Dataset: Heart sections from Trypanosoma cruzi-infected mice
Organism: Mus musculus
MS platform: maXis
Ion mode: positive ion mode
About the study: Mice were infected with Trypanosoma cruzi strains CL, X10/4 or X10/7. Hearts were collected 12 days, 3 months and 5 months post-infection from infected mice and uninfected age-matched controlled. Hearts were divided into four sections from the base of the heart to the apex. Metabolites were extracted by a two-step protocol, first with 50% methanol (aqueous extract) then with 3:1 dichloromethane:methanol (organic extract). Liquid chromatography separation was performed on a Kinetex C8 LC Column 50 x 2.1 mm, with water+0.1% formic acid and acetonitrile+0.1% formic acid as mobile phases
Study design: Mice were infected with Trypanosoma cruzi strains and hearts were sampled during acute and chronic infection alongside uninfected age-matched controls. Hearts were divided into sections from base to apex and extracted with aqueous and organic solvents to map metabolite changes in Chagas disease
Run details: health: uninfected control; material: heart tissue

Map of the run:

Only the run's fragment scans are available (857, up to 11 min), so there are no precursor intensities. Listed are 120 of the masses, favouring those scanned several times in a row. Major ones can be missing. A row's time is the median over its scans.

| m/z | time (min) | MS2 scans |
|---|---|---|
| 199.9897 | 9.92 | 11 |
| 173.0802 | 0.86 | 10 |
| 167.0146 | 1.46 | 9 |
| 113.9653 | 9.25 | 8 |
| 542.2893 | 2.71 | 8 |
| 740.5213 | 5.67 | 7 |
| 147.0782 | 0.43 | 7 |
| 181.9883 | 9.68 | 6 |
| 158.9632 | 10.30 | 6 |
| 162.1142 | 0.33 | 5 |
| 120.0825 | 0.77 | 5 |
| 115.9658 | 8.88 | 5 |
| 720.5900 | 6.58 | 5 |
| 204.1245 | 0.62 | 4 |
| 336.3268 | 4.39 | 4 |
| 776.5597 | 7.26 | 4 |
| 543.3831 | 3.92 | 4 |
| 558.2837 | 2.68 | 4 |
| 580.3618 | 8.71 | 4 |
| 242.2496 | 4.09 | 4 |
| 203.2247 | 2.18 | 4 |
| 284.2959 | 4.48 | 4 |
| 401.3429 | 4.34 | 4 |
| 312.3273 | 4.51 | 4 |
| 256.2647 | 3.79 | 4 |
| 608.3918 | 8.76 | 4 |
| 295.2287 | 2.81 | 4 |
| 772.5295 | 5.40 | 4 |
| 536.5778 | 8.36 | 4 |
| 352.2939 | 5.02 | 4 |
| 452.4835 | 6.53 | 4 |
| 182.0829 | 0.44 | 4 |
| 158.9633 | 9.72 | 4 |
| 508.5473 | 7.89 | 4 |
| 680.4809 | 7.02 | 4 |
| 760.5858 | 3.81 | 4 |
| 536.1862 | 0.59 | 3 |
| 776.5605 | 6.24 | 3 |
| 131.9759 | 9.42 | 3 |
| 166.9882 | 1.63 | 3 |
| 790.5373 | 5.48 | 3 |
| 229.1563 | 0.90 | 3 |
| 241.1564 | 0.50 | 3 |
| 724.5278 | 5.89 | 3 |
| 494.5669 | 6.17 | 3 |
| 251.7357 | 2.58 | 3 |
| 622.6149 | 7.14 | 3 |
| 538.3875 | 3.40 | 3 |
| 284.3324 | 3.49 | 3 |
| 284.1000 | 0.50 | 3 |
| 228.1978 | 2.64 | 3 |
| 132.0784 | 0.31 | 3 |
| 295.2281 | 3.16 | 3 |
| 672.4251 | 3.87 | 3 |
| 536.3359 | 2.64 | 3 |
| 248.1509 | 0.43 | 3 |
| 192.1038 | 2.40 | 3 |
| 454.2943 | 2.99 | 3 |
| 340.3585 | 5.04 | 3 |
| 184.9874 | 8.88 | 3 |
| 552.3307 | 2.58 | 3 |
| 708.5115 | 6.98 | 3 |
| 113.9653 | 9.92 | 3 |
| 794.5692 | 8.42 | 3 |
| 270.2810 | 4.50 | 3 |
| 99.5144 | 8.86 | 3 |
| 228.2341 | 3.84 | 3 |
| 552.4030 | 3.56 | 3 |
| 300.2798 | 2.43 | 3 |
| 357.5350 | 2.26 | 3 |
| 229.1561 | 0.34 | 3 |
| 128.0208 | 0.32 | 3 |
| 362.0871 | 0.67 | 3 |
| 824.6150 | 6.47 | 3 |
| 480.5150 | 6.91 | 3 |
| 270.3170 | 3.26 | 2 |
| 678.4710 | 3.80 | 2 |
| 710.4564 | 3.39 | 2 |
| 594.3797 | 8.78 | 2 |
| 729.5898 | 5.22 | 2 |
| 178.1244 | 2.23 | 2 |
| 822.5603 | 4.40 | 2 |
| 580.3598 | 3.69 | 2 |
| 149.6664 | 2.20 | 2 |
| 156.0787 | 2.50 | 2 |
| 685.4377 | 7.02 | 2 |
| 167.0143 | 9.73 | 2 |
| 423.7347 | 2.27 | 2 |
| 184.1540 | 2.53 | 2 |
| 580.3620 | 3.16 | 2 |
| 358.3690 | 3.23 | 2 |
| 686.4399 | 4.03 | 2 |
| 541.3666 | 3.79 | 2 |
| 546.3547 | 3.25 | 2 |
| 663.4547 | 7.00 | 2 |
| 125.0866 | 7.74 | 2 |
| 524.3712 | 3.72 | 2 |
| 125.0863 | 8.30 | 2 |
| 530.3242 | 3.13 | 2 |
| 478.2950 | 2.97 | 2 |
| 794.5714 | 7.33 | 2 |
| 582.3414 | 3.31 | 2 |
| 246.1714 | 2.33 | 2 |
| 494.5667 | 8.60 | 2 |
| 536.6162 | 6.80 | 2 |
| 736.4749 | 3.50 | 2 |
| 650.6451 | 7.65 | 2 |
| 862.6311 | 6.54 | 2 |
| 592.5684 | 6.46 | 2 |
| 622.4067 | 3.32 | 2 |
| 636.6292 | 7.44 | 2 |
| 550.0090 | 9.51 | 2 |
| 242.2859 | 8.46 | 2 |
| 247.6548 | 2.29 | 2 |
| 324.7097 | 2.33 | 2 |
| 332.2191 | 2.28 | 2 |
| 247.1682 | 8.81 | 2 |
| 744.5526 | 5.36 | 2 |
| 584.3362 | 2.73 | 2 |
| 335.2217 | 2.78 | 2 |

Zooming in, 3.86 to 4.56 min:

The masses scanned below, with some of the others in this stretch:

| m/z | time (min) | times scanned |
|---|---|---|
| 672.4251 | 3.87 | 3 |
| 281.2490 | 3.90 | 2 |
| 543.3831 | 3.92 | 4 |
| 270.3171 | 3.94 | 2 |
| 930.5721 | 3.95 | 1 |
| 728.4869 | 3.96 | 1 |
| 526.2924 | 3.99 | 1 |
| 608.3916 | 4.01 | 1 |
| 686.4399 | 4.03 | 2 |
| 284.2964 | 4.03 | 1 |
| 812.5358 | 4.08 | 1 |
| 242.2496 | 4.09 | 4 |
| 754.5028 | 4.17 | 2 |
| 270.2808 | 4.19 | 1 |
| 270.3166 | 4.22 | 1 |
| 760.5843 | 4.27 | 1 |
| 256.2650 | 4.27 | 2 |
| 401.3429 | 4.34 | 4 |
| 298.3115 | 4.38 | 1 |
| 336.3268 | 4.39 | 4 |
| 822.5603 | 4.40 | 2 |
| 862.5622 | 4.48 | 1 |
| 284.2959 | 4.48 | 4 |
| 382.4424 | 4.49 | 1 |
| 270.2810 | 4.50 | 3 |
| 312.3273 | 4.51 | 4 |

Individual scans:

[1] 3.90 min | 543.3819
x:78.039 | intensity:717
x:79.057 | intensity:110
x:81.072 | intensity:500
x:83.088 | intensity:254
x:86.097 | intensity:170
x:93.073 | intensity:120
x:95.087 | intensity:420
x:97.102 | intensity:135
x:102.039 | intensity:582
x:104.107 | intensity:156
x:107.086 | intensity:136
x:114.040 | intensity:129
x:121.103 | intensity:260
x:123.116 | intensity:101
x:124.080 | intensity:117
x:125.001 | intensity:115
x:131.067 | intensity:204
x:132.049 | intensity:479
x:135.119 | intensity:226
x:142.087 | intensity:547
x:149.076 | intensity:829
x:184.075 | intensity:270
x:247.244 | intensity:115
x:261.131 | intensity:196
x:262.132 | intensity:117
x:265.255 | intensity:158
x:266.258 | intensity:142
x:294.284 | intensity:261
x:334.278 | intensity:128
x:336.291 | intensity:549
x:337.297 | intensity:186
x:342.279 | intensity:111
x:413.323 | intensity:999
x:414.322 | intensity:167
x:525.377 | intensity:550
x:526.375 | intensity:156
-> Likely formula C29H54N2O5S ([M+H]+, ion C29H55N2O5S+).
Possible structures for C29H54N2O5S [M+H]+ (probability):
CCCCCCCCC=CCCCCCCCC(=O)SCCNC(=O)CCNC(=O)C(O)C(C)(C)CO (in silico): 0.06
CCCCCCCCC=CCCCCCCCC(=O)NCCSC(=O)CCNC(=O)C(O)C(C)(C)CO: 0.04
none of these: 0.90
Annotated peaks:
78.039 C2H8NS+
86.097 C5H12N+
95.087 C7H11+
97.102 C7H13+
102.039 C4H8NS+
104.107 C5H14NO+
107.086 C8H11+
121.103 C9H13+
123.116 C9H15+
132.049 C5H10NOS+
142.087 C7H12NO2+
247.244 C18H31+
261.131 C16H21OS+
265.255 C18H33O+
336.291 C21H38NO2+
525.377 C29H53N2O4S+

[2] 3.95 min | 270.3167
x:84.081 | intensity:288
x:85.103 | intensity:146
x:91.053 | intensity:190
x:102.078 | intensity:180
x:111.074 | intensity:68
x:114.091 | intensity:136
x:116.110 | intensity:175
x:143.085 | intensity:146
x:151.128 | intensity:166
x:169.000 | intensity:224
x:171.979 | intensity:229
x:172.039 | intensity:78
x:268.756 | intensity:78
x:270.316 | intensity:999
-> Tentative composition C18H40N+. This scan alone may not settle the call.

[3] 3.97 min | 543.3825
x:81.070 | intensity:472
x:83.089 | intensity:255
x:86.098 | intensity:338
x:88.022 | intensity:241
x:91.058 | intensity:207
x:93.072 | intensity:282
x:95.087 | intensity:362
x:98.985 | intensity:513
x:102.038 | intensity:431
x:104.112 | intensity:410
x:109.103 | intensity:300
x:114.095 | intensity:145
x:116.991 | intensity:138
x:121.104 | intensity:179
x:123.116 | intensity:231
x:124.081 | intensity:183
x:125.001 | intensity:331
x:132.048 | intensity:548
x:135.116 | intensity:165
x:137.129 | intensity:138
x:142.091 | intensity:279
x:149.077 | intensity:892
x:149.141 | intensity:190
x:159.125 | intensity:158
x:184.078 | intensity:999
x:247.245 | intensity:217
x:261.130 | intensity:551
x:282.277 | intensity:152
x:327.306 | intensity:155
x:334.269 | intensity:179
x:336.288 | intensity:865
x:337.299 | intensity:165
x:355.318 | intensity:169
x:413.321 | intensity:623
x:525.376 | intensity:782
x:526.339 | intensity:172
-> Likely formula C29H54N2O5S ([M+H]+, ion C29H55N2O5S+).
Annotated peaks:
81.070 C6H9+
86.098 C5H12N+
88.022 C3H6NS+
91.058 C4H11S+
93.072 C7H9+
95.087 C7H11+
102.038 C4H8NS+
109.103 C8H13+
123.116 C9H15+
132.048 C5H10NOS+
135.116 C10H15+
247.245 C18H31+
282.277 C18H36NO+
336.288 C21H38NO2+
525.376 C29H53N2O4S+

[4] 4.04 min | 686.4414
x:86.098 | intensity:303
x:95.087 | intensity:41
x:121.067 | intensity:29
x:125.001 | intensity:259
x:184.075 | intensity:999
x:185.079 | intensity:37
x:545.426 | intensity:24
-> Tentative composition C36H65NO9P+.
Annotated peaks:
86.098 C5H12N+
95.087 C7H11+

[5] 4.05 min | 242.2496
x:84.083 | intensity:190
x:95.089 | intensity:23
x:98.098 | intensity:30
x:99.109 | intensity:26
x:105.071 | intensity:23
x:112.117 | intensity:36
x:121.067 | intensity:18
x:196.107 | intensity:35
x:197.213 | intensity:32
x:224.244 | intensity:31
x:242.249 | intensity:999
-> Likely formula C15H31NO ([M+H]+, ion C15H32NO+). This scan alone may not settle the call.
Possible structures for C15H31NO [M+H]+ (probability):
octapinol, CCCC(CCC)CC1CCN(CCO)CC1: 0.07
CCCCCCCCCCC=CCC(O)CN (in silico): 0.04
none of these: 0.89
Annotated peaks:
84.083 C5H10N+
98.098 C6H12N+
242.249 C15H32NO+ precursor

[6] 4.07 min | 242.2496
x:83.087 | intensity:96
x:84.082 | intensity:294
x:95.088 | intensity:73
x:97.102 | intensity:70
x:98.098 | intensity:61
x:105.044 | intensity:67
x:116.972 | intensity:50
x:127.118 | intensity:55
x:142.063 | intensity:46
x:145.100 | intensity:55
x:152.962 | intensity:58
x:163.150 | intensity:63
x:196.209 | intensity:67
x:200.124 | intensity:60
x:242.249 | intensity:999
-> Tentative composition C15H32NO+. This scan alone may not settle the call.

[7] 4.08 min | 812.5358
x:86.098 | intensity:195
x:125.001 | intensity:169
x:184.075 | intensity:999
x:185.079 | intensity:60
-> Composition C44H79NO10P+; not identified further. Likely class: Glycerophospholipids.
Annotated peaks:
86.098 C5H12N+

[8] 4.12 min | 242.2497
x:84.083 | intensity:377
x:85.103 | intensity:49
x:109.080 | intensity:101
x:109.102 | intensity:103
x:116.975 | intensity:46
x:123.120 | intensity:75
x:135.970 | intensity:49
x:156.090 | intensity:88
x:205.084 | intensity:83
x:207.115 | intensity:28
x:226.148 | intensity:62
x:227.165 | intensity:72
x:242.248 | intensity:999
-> Tentative composition C15H32NO+. This scan alone may not settle the call.

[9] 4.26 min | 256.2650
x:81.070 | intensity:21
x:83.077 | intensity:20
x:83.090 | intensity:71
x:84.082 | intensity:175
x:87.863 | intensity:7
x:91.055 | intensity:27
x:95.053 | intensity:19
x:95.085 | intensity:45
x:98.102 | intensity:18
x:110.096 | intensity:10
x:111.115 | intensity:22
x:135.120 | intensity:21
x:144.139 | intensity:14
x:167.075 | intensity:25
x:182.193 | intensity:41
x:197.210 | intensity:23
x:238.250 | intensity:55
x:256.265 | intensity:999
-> Composition C16H34NO+; not identified further. This scan alone may not settle the call.

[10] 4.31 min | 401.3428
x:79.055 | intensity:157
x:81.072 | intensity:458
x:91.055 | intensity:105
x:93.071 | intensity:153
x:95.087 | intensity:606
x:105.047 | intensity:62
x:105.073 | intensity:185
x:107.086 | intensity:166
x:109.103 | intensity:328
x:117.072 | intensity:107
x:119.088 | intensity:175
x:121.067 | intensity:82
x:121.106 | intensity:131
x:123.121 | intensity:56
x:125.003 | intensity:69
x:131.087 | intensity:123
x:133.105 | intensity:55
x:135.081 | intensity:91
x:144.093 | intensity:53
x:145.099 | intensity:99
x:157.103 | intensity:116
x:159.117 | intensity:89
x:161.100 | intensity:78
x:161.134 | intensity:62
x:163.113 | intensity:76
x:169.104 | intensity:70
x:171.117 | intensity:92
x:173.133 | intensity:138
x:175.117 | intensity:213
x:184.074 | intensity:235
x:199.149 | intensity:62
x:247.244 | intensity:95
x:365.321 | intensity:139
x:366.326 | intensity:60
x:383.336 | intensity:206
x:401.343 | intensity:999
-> Losses from the precursor: H2O to 383.336, 2 H2O to 365.321. Small ions: 95.087 C7H11+, 93.071 C7H9+, 91.055 C7H7+, 79.055 C6H7+. Possible markers: 91.055 (benzyl or tropylium).

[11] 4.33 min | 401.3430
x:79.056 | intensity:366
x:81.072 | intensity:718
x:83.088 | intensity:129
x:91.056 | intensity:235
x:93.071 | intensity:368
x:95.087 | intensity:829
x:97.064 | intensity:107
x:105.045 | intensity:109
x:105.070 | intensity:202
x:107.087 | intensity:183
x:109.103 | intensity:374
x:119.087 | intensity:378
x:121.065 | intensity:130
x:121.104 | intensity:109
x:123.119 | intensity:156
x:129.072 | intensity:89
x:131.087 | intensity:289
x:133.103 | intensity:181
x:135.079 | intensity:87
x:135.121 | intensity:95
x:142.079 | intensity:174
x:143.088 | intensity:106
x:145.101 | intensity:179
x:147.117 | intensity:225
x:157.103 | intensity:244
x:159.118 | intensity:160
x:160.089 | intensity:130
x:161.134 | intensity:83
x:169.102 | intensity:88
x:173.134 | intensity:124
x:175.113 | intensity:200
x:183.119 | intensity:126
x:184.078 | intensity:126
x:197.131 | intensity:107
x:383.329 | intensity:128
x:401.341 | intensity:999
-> Likely 7-Oxocholesterol, CC(C)CCCC(C)C1CCC2C3C(=O)C=C4CC(O)CCC4(C)C3CCC12C or a close isomer (C27H44O2, [M+H]+).
Possible structures for C27H44O2 [M+H]+ (probability):
7-Oxocholesterol, CC(C)CCCC(C)C1CCC2C3C(=O)C=C4CC(O)CCC4(C)C3CCC12C: 0.27
CCCCCCCCC1CCC2C3C(=O)C=C4CC(O)CCC4(C)C3CCC12C: 0.04
alfacalcidol, C=C1C(=CC=C2CCCC3(C)C2CCC3C(C)CCCC(C)C)CC(O)CC1O: 0.04
none of these: 0.65
Annotated peaks:
81.072 C6H9+
91.056 C7H7+
93.071 C7H9+
95.087 C7H11+
97.064 C6H9O+
105.070 C8H9+
107.087 C8H11+
109.103 C8H13+
119.087 C9H11+
121.065 C8H9O+
131.087 C10H11+
135.079 C9H11O+
145.101 C11H13+
147.117 C11H15+
159.118 C12H15+
161.134 C12H17+
169.102 C13H13+
173.134 C13H17+
175.113 C12H15O+
183.119 C14H15+
197.131 C15H17+
383.329 C27H43O+
401.341 C27H45O2+ precursor

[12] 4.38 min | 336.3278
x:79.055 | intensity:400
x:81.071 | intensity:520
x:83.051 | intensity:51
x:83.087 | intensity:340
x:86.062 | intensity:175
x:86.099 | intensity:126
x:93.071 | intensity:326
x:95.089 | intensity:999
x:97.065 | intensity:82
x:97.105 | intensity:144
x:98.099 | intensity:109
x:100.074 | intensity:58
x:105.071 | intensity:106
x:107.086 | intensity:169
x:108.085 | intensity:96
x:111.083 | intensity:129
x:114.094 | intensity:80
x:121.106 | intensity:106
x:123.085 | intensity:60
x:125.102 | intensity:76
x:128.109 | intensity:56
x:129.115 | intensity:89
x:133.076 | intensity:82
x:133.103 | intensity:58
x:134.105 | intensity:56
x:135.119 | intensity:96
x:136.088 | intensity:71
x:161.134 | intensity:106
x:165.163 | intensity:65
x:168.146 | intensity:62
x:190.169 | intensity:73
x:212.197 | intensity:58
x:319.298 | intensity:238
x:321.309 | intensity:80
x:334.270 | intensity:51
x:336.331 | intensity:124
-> Tentative composition C22H42NO+.
Annotated peaks:
79.055 C6H7+
81.071 C6H9+
83.087 C6H11+
93.071 C7H9+
97.065 C6H9O+
105.071 C8H9+
107.086 C8H11+
161.134 C12H17+
165.163 C12H21+
319.298 C22H39O+

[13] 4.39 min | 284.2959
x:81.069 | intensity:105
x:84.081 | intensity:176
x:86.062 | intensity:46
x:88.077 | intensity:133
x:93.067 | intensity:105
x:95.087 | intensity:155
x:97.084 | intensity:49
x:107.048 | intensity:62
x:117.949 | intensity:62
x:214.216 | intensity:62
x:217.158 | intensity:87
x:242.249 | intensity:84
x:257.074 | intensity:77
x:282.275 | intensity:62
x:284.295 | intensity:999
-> Likely formula C18H37NO ([M+H]+, ion C18H38NO+).
Annotated peaks:
81.069 C6H9+
84.081 C5H10N+
88.077 C4H10NO+
95.087 C7H11+
214.216 C13H28NO+
242.249 C15H32NO+
284.295 C18H38NO+ precursor

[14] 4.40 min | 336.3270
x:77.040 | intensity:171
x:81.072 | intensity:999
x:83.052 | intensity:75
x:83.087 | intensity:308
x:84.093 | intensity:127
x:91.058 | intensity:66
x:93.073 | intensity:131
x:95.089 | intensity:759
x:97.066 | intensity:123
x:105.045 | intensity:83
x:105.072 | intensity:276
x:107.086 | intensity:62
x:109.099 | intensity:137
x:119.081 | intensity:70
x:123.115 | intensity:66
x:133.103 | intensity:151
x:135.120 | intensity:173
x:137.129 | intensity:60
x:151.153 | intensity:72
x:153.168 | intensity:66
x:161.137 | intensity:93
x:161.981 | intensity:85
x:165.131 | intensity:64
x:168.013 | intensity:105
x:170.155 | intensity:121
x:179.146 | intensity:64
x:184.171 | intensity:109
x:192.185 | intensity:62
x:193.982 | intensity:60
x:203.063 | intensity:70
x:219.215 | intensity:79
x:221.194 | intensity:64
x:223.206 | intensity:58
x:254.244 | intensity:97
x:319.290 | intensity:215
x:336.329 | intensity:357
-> Composition C22H42NO+; not identified further. This scan alone may not settle the call. Some main peaks are unassigned, so the spectrum may be mixed.

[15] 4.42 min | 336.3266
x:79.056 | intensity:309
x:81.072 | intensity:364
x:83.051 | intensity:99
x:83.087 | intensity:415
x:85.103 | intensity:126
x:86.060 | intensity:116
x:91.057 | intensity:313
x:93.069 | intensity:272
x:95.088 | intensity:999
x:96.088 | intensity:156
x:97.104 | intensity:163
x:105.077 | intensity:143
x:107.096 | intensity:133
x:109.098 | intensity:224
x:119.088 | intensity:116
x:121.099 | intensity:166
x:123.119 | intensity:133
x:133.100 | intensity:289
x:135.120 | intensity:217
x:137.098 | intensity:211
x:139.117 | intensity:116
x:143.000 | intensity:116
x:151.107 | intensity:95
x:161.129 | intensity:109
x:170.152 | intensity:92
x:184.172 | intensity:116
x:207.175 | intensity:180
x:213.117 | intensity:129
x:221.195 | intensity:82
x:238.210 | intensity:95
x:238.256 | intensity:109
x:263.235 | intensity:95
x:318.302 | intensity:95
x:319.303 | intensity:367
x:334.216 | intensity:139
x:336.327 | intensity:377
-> Composition C22H42NO+; not identified further. This scan alone may not settle the call. Some main peaks are unassigned, so the spectrum may be mixed.

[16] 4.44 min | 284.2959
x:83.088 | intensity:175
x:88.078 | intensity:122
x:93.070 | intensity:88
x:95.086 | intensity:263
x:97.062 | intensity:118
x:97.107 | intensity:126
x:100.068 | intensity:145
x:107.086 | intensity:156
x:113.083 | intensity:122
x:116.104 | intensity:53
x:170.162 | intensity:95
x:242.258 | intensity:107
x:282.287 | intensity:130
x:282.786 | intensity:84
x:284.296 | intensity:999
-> Likely formula C18H37NO ([M+H]+, ion C18H38NO+).

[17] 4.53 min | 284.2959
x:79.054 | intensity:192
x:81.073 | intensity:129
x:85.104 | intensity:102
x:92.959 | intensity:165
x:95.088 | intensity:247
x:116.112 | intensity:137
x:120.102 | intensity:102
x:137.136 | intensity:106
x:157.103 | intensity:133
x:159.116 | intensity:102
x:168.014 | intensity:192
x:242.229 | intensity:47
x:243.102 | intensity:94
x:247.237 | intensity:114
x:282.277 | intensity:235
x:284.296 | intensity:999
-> Tentative composition C18H38NO+.

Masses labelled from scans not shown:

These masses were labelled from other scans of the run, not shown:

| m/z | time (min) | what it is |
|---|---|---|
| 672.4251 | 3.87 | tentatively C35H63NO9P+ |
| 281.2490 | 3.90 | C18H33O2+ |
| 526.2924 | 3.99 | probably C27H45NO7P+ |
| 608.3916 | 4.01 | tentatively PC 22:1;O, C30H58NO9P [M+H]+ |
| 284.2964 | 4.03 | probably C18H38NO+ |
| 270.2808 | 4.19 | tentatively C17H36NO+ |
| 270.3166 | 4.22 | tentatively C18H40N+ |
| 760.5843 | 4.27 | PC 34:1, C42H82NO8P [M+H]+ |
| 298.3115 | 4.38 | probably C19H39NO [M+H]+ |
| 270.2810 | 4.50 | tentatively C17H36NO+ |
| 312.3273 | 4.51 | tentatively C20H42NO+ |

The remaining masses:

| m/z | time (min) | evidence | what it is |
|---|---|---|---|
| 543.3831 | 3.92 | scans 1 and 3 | probably C29H54N2O5S [M+H]+ |
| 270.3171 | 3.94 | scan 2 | tentatively C18H40N+ |
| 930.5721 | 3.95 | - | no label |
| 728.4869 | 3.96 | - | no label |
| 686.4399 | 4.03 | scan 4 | tentatively C36H65NO9P+ |
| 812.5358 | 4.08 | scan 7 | C44H79NO10P+ |
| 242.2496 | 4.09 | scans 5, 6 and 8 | probably C15H31NO [M+H]+ |
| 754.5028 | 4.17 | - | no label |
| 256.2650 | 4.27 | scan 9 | probably C16H34NO+ |
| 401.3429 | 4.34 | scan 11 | likely 7-Oxocholesterol or an isomer, C27H44O2 [M+H]+ |
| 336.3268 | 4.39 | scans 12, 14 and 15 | tentatively C22H42NO+ |
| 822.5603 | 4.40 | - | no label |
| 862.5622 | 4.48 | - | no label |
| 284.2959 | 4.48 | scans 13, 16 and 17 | probably C18H37NO [M+H]+ |
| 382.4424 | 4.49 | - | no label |